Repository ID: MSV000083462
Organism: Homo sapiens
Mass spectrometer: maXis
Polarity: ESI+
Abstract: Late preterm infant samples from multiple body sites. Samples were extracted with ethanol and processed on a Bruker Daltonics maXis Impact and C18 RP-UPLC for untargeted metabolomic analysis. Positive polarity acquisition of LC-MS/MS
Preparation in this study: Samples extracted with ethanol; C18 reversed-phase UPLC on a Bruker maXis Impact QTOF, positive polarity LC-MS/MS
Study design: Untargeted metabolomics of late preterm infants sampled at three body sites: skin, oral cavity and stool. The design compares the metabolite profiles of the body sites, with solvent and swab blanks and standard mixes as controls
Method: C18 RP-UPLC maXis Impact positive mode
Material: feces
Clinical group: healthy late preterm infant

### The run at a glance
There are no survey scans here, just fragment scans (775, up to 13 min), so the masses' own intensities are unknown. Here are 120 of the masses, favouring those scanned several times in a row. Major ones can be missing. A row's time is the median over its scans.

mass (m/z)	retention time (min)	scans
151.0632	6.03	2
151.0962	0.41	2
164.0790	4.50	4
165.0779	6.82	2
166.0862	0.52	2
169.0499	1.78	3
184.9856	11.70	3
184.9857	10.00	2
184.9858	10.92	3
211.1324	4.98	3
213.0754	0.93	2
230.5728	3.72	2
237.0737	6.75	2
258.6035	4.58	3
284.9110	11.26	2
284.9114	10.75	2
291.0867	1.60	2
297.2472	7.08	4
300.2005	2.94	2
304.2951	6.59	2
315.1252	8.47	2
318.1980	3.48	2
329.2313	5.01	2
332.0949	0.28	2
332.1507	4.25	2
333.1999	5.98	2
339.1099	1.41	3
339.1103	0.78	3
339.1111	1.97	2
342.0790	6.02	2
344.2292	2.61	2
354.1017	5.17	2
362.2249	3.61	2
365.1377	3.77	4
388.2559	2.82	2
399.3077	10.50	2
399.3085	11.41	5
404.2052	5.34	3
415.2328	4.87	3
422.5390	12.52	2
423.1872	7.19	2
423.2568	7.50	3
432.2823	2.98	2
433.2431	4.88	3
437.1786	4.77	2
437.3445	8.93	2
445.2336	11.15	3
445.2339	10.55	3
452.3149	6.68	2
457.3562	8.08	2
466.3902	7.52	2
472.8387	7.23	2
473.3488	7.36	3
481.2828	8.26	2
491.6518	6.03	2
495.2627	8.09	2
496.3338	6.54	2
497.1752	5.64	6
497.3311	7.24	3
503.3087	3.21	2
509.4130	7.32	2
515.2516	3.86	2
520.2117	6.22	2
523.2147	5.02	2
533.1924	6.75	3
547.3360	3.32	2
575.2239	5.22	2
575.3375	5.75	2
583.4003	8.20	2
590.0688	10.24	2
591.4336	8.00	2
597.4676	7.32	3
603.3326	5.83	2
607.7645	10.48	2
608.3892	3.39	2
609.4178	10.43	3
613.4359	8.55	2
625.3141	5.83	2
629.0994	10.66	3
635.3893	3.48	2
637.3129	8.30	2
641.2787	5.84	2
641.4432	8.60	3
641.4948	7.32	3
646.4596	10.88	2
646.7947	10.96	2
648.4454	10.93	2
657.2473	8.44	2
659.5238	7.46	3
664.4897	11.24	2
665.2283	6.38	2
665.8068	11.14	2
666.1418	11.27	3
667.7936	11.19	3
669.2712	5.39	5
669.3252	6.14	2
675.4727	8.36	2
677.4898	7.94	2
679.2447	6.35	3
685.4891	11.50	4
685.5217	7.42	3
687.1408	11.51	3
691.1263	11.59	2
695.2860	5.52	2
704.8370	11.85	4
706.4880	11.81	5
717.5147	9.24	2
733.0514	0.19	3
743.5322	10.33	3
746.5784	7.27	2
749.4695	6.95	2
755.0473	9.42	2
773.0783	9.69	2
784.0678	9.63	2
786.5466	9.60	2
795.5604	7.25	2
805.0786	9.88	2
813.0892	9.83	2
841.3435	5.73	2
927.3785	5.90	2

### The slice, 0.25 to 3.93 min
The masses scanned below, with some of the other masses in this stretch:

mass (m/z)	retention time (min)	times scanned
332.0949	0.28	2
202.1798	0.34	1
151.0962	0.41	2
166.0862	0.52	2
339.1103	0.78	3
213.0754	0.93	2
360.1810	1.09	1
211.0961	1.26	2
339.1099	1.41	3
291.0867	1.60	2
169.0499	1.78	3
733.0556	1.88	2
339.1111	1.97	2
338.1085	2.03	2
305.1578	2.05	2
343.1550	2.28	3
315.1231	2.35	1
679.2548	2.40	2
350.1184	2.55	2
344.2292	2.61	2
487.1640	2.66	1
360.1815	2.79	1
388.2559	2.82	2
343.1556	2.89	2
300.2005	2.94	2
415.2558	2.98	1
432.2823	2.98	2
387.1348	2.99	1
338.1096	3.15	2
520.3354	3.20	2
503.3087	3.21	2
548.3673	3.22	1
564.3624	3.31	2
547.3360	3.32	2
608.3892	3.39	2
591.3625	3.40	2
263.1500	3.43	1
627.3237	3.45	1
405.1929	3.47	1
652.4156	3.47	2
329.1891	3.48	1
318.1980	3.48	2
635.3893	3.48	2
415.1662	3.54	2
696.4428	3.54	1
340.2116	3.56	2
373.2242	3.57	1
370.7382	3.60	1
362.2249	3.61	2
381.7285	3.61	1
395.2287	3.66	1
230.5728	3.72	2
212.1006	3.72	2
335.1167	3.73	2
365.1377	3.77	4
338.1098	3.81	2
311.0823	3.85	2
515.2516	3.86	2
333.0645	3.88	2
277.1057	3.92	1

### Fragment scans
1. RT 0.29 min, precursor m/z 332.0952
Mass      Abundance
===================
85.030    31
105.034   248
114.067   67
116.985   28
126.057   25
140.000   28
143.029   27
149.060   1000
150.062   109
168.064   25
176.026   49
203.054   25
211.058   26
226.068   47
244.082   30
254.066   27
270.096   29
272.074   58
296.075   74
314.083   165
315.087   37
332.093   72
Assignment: Tentatively N-acetylneuraminate, CC(=O)NC1C(O)CC(O)(C(=O)O)OC1C(O)C(O)CO (C11H19NO9, [M+Na]+). This scan alone may not settle the call.
Peaks:
- m/z 105.034 C7H5O+
- m/z 149.060 C9H9O2+
- m/z 226.068 C8H13NNaO5+ (C3H6O4 lost)
- m/z 272.074 C9H15NNaO7+ (C2H4O2 lost)
- m/z 314.083 C11H17NNaO8+ (H2O lost)
- m/z 332.093 C11H19NNaO9+ precursor
Candidates for C11H19NO9 [M+Na]+, with the chance of each:
- N-acetylneuraminate, CC(=O)NC1C(O)CC(O)(C(=O)O)OC1C(O)C(O)CO 52%
- CC(=O)NC1C(O)CC2(OC1C(O)C(O)CO)OC2(O)O 3%
- CC(=O)NC(C(O)C(O)CO)C1OC(O)(C(=O)O)CC1O 3%
- other 42%

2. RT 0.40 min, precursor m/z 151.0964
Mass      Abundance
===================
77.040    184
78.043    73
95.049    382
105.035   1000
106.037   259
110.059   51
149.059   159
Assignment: Ion formula C6H15O4+; adduct and structure open. Much of the strong signal is not assigned to this ion.

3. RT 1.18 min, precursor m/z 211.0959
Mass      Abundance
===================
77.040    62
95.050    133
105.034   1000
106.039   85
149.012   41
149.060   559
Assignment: Likely 2-(2-Hydroxyethoxy)ethyl benzoate, O=C(OCCOCCO)c1ccccc1 (C11H14O4, [M+H]+). Class: Benzene and substituted derivatives.
Peaks:
- m/z 77.040 C6H5+ phenyl
- m/z 95.050 C6H7O+ (C5H8O3 lost)
- m/z 105.034 C7H5O+ benzoyl
- m/z 149.060 C9H9O2+ (*CCOC(=O)c1ccccc1)
Candidates for C11H14O4 [M+H]+, with the chance of each:
- 2-(2-Hydroxyethoxy)ethyl benzoate, O=C(OCCOCCO)c1ccccc1 74%
- other 26%

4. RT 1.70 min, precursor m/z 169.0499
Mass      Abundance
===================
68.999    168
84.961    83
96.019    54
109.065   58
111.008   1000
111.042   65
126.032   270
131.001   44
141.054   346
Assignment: Tentatively 2,6-Dimethoxyquinone, COC1=CC(=O)C=C(OC)C1=O (C8H8O4, [M+H]+).
Peaks:
- m/z 68.999 C3HO2+ (C5H8O2 lost)
- m/z 111.008 C5H3O3+ (C3H6O lost)
- m/z 141.054 C7H9O3+ (CO lost)
Candidates for C8H8O4 [M+H]+, with the chance of each:
- 2,6-Dimethoxyquinone, COC1=CC(=O)C=C(OC)C1=O 60%
- 2,5-Dimethoxy-1,4-benzoquinone, COC1=CC(=O)C(OC)=CC1=O 14%
- 4,5-dimethoxycyclohexa-3,5-diene-1,2-dione, COC1=CC(=O)C(=O)C=C1OC 5%
- 3,5-dimethoxycyclohexa-3,5-diene-1,2-dione, COC1=CC(=O)C(=O)C(OC)=C1 4%
- other 17%

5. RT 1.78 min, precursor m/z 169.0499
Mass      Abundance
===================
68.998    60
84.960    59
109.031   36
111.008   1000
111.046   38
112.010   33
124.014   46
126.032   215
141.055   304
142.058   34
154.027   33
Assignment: Tentatively 2,6-Dimethoxyquinone, COC1=CC(=O)C=C(OC)C1=O (C8H8O4, [M+H]+). Class: Organooxygen compounds.
Peaks:
- m/z 68.998 C3HO2+ (C5H8O2 lost)
- m/z 111.008 C5H3O3+ (C3H6O lost)
- m/z 141.055 C7H9O3+ (CO lost)
Candidates for C8H8O4 [M+H]+, with the chance of each:
- 2,6-Dimethoxyquinone, COC1=CC(=O)C=C(OC)C1=O 60%
- 2,5-Dimethoxy-1,4-benzoquinone, COC1=CC(=O)C(OC)=CC1=O 14%
- 4,5-dimethoxycyclohexa-3,5-diene-1,2-dione, COC1=CC(=O)C(=O)C=C1OC 5%
- 3,5-dimethoxycyclohexa-3,5-diene-1,2-dione, COC1=CC(=O)C(=O)C(OC)=C1 4%
- other 17%

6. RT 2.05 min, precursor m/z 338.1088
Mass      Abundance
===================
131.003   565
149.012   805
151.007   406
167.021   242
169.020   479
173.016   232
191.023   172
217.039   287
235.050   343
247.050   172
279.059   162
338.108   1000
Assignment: Ion formula probably C18H18NaO5+. The selected precursor is its M+1 isotope peak.

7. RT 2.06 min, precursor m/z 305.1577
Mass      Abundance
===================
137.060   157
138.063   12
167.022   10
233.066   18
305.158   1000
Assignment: Likely Hexaethylene glycol, OCCOCCOCCOCCOCCOCCO (C12H26O7, [M+Na]+). This ion alone may not settle the call.
Peaks:
- m/z 137.060 C8H9O2+
- m/z 305.158 C12H26NaO7+ precursor

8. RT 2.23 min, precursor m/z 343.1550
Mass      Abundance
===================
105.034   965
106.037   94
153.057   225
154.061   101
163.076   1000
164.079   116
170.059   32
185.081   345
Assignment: Ion C20H23O5+, likely [M+H]+ of C20H22O5; structure open.
Peaks:
- m/z 105.034 C7H5O+
- m/z 163.076 C10H11O2+ (C10H12O3 lost)
- m/z 185.081 C9H13O4+ (C11H10O lost)

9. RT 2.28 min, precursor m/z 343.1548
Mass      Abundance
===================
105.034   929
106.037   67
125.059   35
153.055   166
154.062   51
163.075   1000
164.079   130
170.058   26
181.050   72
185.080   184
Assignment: Tentatively Di(propylene glycol) dibenzoate, CC(COCC(C)OC(=O)c1ccccc1)OC(=O)c1ccccc1 (C20H22O5, [M+H]+).
Peaks:
- m/z 105.034 C7H5O+
- m/z 153.055 C8H9O3+ (C12H14O2 lost)
- m/z 163.075 C10H11O2+ (C10H12O3 lost)
- m/z 181.050 C9H9O4+ (C11H14O lost)
- m/z 185.080 C9H13O4+ (C11H10O lost)
Candidates for C20H22O5 [M+H]+, with the chance of each:
- Di(propylene glycol) dibenzoate, CC(COCC(C)OC(=O)c1ccccc1)OC(=O)c1ccccc1 59%
- 2-(2-benzoyloxypropoxy)propyl benzoate, CC(COC(=O)c1ccccc1)OCC(C)OC(=O)c1ccccc1 11%
- 3-(3-benzoyloxypropoxy)propyl benzoate, O=C(OCCCOCCCOC(=O)c1ccccc1)c1ccccc1 10%
- 2-(1-benzoyloxypropan-2-yloxy)propyl benzoate, CC(COC(=O)c1ccccc1)OC(C)COC(=O)c1ccccc1 9%
- other 11%

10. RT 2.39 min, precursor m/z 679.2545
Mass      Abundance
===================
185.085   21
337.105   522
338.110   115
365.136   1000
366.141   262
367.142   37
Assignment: Ranked ion formulas (unconfirmed): C40H39O10+, score 0.15.

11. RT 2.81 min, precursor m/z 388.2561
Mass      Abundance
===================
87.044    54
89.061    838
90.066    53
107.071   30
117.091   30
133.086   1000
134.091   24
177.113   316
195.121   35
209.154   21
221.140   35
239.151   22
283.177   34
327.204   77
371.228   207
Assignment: Likely Octaethylene glycol, OCCOCCOCCOCCOCCOCCOCCOCCO (C16H34O9, [M+NH4]+).
Peaks:
- m/z 87.044 C4H7O2+
- m/z 89.061 C4H9O2+ (*CCOCCO)
- m/z 133.086 C6H13O3+ (*CCOCCOCCO)
- m/z 177.113 C8H17O4+ (*CCOCCOCCOCCO)
- m/z 327.204 C14H31O8+ (*OCCOCCOCCOCCOCCOCCOCCO)
- m/z 371.228 C16H35O9+ (NH3 lost)
Candidates for C16H34O9 [M+NH4]+, with the chance of each:
- Octaethylene glycol, OCCOCCOCCOCCOCCOCCOCCOCCO 90%
- other 10%

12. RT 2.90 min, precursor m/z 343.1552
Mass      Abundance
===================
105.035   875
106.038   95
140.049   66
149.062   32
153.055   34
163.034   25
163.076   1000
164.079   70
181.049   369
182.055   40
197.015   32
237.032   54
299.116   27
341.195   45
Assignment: Tentatively Di(propylene glycol) dibenzoate, CC(COCC(C)OC(=O)c1ccccc1)OC(=O)c1ccccc1 (C20H22O5, [M+H]+).
Peaks:
- m/z 105.035 C7H5O+
- m/z 163.076 C10H11O2+ (C10H12O3 lost)
- m/z 181.049 C9H9O4+ (C11H14O lost)
Candidates for C20H22O5 [M+H]+, with the chance of each:
- Di(propylene glycol) dibenzoate, CC(COCC(C)OC(=O)c1ccccc1)OC(=O)c1ccccc1 59%
- 2-(2-benzoyloxypropoxy)propyl benzoate, CC(COC(=O)c1ccccc1)OCC(C)OC(=O)c1ccccc1 11%
- 3-(3-benzoyloxypropoxy)propyl benzoate, O=C(OCCCOCCCOC(=O)c1ccccc1)c1ccccc1 10%
- 2-(1-benzoyloxypropan-2-yloxy)propyl benzoate, CC(COC(=O)c1ccccc1)OC(C)COC(=O)c1ccccc1 9%
- other 11%

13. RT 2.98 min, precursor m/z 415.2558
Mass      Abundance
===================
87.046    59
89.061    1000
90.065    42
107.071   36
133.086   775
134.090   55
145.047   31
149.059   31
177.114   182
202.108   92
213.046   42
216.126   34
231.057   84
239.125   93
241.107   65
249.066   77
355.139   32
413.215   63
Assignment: Likely Nonaethylene glycol, OCCOCCOCCOCCOCCOCCOCCOCCOCCO (C18H38O10, [M+H]+).
Peaks:
- m/z 87.046 C4H7O2+
- m/z 89.061 C4H9O2+ (*CCOCCO)
- m/z 133.086 C6H13O3+ (*CCOCCOCCO)
- m/z 177.114 C8H17O4+ (*CCOCCOCCOCCO)
Candidates for C18H38O10 [M+H]+, with the chance of each:
- Nonaethylene glycol, OCCOCCOCCOCCOCCOCCOCCOCCOCCO 89%
- other 11%

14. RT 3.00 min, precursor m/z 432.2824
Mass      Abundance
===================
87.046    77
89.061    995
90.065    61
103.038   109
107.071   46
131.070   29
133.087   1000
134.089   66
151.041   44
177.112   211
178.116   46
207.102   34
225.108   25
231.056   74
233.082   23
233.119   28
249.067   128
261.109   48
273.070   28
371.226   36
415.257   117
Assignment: Elutes with scan 13, and together they fit one molecule, C18H38O10, as [M+H]+ there and [M+NH4]+ here. Likely Nonaethylene glycol, OCCOCCOCCOCCOCCOCCOCCOCCOCCO (C18H38O10, [M+NH4]+).
Peaks:
- m/z 89.061 C4H9O2+ (*CCOCCO)
- m/z 103.038 C4H7O3+
- m/z 107.071 C4H11O3+ (*OCCOCCO)
- m/z 133.087 C6H13O3+ (*CCOCCOCCO)
- m/z 177.112 C8H17O4+ (*CCOCCOCCOCCO)
- m/z 415.257 C18H39O10+ (NH3 lost)
Candidates for C18H38O10 [M+NH4]+, with the chance of each:
- Nonaethylene glycol, OCCOCCOCCOCCOCCOCCOCCOCCOCCO 85%
- other 15%

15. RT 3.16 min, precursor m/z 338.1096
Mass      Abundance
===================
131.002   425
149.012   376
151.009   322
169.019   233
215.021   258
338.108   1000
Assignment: Ion formula probably C18H18NaO5+. The selected precursor is its M+1 isotope peak.

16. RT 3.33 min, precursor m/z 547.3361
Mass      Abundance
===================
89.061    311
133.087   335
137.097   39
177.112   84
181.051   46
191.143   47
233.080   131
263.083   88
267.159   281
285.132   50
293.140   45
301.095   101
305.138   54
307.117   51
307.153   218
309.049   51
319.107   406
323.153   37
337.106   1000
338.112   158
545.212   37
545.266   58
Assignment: Ion formula C24H51O13+; adduct and structure open. Much of the strong signal is not assigned to this ion.

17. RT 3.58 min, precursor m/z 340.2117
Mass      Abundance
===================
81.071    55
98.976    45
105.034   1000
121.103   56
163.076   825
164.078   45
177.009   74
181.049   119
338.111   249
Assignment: Fragments with one fitting formula: 81.071 C6H9+. Ranked ion formulas (unconfirmed): C18H30NO5+, score 0.33.

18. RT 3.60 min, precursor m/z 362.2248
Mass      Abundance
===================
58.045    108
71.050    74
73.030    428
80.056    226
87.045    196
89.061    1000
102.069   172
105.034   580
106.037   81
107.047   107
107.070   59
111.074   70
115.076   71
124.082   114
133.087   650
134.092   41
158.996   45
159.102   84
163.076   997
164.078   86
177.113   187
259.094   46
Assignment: Fragments with one fitting formula: 107.070 C4H11O3+, 89.061 C4H9O2+, 87.045 C4H7O2+. Possible markers: 89.061 (polyethylene glycol unit).

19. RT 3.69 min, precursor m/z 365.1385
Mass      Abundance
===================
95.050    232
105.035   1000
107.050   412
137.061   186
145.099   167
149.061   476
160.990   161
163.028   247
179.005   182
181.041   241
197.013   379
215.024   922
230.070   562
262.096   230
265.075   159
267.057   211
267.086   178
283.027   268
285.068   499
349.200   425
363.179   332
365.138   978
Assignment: Ion formula probably C20H22NaO5+. This scan alone may not settle the call.

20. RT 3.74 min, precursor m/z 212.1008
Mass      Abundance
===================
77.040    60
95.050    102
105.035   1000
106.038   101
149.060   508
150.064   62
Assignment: Likely 2-(2-Hydroxyethoxy)ethyl benzoate, O=C(OCCOCCO)c1ccccc1 (C11H14O4, [M+H]+). Class: Benzene and substituted derivatives. The selected precursor is its M+1 isotope peak.

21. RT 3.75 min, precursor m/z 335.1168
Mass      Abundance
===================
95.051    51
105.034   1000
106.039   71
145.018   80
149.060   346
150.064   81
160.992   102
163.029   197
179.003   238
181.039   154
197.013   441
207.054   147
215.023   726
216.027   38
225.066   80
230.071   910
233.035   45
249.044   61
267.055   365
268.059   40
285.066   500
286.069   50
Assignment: Likely metal adduct ion.

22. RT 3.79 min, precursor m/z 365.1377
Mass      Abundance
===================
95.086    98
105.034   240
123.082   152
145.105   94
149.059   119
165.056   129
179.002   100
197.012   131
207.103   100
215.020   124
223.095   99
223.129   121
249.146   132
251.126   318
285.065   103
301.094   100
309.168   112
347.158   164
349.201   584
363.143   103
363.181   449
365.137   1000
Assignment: Ion formula probably C20H22NaO5+. This scan alone may not settle the call.

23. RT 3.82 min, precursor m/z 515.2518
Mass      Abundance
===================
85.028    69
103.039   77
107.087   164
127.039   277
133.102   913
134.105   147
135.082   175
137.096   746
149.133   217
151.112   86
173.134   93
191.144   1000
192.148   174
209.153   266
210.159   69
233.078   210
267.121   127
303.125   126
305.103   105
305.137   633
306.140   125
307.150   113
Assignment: Ion C25H39O11+, likely [M+H]+ of C25H38O11; structure open.
Peaks:
- m/z 85.028 C4H5O2+
- m/z 103.039 C4H7O3+
- m/z 107.087 C8H11+
- m/z 127.039 C6H7O3+
- m/z 133.102 C10H13+
- m/z 135.082 C9H11O+
- m/z 137.096 C9H13O+
- m/z 149.133 C11H17+
- m/z 151.112 C10H15O+
- m/z 173.134 C13H17+
- m/z 191.144 C13H19O+
- m/z 209.153 C13H21O2+
- m/z 267.121 C14H19O5+
- m/z 305.137 C17H21O5+
Candidates for C25H38O11 [M+H]+, with the chance of each:
- CC1=CC(=O)CC(C)(C)C1C=CC(C)OC1OC(CO)C(O)C(OC(=O)CC(C)(O)CC(=O)O)C1O (in silico) 12%
- CC1=CC(=O)CC(C)(C)C1C=CC(C)OC1OC(COC(=O)CC(C)(O)CC(=O)O)C(O)C(O)C1O (in silico) 4%
- other 84%

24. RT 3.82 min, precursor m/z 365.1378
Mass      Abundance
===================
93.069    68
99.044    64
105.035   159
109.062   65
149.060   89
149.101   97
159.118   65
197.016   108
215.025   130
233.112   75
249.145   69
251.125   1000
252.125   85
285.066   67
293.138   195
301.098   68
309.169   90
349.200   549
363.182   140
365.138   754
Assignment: Ion formula probably C20H22NaO5+. This scan alone may not settle the call.

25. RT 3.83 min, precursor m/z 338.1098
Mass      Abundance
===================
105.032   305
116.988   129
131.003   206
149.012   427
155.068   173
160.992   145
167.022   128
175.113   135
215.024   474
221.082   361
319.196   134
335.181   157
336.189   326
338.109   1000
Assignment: Ion formula probably C18H18NaO5+. The selected precursor is its M+1 isotope peak.

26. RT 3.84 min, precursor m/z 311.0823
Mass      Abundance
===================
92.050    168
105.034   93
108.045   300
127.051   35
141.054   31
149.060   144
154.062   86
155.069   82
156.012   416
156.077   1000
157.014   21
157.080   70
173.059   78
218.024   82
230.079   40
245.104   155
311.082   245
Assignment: Likely Sulfadimethoxine, COc1cc(NS(=O)(=O)c2ccc(N)cc2)nc(OC)n1 (C12H14N4O4S, [M+H]+).
Peaks:
- m/z 92.050 C6H6N+ (*c1ccc(N)cc1)
- m/z 105.034 C7H5O+
- m/z 108.045 C6H6NO+
- m/z 149.060 C9H9O2+ (C3H6N4O2S lost)
- m/z 154.062 C6H8N3O2+ (*Nc1cc(OC)nc(OC)n1)
- m/z 156.012 C6H6NO2S+ (*S(=O)(=O)c1ccc(N)cc1)
- m/z 156.077 C6H10N3O2+ (*Nc1cc(OC)nc(OC)n1)
- m/z 218.024 C6H8N3O4S+ (*S(=O)(=O)Nc1cc(OC)nc(OC)n1)
- m/z 245.104 C12H13N4O2+ (H2O2S lost)
- m/z 311.082 C12H15N4O4S+ precursor
Candidates for C12H14N4O4S [M+H]+, with the chance of each:
- Sulfadimethoxine, COc1cc(NS(=O)(=O)c2ccc(N)cc2)nc(OC)n1 78%
- sulphamoprine, COc1cc(OC)nc(NS(=O)(=O)c2ccc(N)cc2)n1 9%
- Sulfadoxine, COc1ncnc(NS(=O)(=O)c2ccc(N)cc2)c1OC 5%
- other 8%

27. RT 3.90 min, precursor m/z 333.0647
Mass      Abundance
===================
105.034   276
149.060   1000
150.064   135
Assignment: Comes out with scan 26, and together they fit one molecule, C12H14N4O4S, as [M+H]+ there and [M+Na]+ here. Likely Sulfadimethoxine, COc1cc(NS(=O)(=O)c2ccc(N)cc2)nc(OC)n1 (C12H14N4O4S, [M+Na]+). This ion alone may not settle the call.
Peaks:
- m/z 105.034 C7H5O+
- m/z 149.060 C9H9O2+ (C3H5N4NaO2S lost)

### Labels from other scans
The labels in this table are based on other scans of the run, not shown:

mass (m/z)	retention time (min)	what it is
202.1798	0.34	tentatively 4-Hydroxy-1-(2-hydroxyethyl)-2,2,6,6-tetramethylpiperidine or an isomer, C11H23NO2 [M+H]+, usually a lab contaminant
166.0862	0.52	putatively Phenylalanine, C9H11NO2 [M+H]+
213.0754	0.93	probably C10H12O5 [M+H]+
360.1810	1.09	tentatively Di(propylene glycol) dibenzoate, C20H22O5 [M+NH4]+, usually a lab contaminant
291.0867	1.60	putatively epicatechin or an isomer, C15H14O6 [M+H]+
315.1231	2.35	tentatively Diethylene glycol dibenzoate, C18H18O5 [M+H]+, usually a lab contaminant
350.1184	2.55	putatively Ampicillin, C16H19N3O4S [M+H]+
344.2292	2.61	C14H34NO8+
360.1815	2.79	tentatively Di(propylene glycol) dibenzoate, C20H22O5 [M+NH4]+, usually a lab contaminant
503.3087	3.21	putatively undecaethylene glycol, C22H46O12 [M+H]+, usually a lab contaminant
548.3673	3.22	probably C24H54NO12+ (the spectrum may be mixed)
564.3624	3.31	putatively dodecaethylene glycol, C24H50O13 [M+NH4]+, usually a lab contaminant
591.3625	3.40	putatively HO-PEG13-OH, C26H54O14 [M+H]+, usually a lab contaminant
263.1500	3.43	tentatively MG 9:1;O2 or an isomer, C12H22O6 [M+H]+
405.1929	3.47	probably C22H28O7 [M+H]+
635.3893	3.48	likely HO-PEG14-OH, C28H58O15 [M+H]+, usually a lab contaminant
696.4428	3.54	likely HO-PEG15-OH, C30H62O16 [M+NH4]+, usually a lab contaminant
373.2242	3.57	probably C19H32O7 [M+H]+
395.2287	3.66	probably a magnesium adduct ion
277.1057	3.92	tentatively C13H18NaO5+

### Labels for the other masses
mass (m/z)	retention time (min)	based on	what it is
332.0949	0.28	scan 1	tentatively N-acetylneuraminate, C11H19NO9 [M+Na]+
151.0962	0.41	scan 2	probably C6H15O4+ (the spectrum may be mixed)
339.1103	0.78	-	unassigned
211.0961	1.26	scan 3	likely 2-(2-Hydroxyethoxy)ethyl benzoate, C11H14O4 [M+H]+, usually a lab contaminant
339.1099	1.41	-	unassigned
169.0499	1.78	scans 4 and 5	tentatively 2,6-Dimethoxyquinone, C8H8O4 [M+H]+
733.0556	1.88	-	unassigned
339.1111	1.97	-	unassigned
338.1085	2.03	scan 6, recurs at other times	perhaps an isotope peak of C18H18NaO5+ (perhaps background, or a peak's tail)
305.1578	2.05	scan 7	likely Hexaethylene glycol, C12H26O7 [M+Na]+, usually a lab contaminant
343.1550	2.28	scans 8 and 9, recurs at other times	tentatively Di(propylene glycol) dibenzoate, C20H22O5 [M+H]+, usually a lab contaminant (perhaps background, or a peak's tail)
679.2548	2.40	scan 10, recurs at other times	unassigned (perhaps background, or a peak's tail)
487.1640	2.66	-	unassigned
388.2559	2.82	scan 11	likely Octaethylene glycol, C16H34O9 [M+NH4]+, usually a lab contaminant
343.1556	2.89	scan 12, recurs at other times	tentatively Di(propylene glycol) dibenzoate, C20H22O5 [M+H]+, usually a lab contaminant (perhaps background, or a peak's tail)
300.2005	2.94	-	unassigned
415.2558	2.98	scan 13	likely Nonaethylene glycol, C18H38O10 [M+H]+, usually a lab contaminant
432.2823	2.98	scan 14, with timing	probably [M+NH4]+ of the molecule that gives 415.2558 (likely Nonaethylene glycol), usually a lab contaminant
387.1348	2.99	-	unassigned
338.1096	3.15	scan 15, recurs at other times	perhaps an isotope peak of C18H18NaO5+ (perhaps background, or a peak's tail)
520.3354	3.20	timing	probably [M+NH4]+ of the molecule that gives 503.3087 (putatively undecaethylene glycol), usually a lab contaminant
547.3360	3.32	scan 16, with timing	probably [M+H]+ of the molecule that gives 564.3624 (putatively dodecaethylene glycol), usually a lab contaminant
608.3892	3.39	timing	probably [M+NH4]+ of the molecule that gives 591.3625 (putatively HO-PEG13-OH), usually a lab contaminant
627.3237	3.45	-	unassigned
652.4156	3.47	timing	probably [M+NH4]+ of the molecule that gives 635.3893 (likely HO-PEG14-OH), usually a lab contaminant
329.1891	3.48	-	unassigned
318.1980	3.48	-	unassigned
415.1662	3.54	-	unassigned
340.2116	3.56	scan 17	unassigned
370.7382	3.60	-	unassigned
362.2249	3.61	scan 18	unassigned
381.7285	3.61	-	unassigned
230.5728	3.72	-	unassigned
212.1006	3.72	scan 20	perhaps an isotope peak of C11H15O4+
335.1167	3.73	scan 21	probably a metal adduct ion
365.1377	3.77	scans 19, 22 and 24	tentatively C20H22NaO5+
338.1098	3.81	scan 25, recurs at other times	perhaps an isotope peak of C18H18NaO5+ (perhaps background, or a peak's tail)
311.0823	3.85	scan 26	likely Sulfadimethoxine, C12H14N4O4S [M+H]+, often an added standard
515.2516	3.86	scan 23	probably C25H38O11 [M+H]+
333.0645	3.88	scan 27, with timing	probably [M+Na]+ of the molecule that gives 311.0823 (likely Sulfadimethoxine), often an added standard

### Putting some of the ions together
- At 2.98 min, 2 masses probably come from one molecule, likely Nonaethylene glycol (C18H38O10), usually a lab contaminant: 415.2558 [M+H]+ and 432.2823 [M+NH4]+.
- At 3.21 min, 2 masses probably come from one molecule, putatively undecaethylene glycol (C22H46O12), usually a lab contaminant: 503.3087 [M+H]+ and 520.3354 [M+NH4]+.
- At 3.31 min, 2 masses probably come from one molecule, putatively dodecaethylene glycol (C24H50O13), usually a lab contaminant: 564.3624 [M+NH4]+ and 547.3360 [M+H]+.
- At 3.40 min, 2 masses probably come from one molecule, putatively HO-PEG13-OH (C26H54O14), usually a lab contaminant: 591.3625 [M+H]+ and 608.3892 [M+NH4]+.
- At 3.48 min, 2 masses probably come from one molecule, likely HO-PEG14-OH (C28H58O15), usually a lab contaminant: 635.3893 [M+H]+ and 652.4156 [M+NH4]+.
- At 3.85 min, 2 masses probably come from one molecule, likely Sulfadimethoxine (C12H14N4O4S), often an added standard: 311.0823 [M+H]+ and 333.0645 [M+Na]+.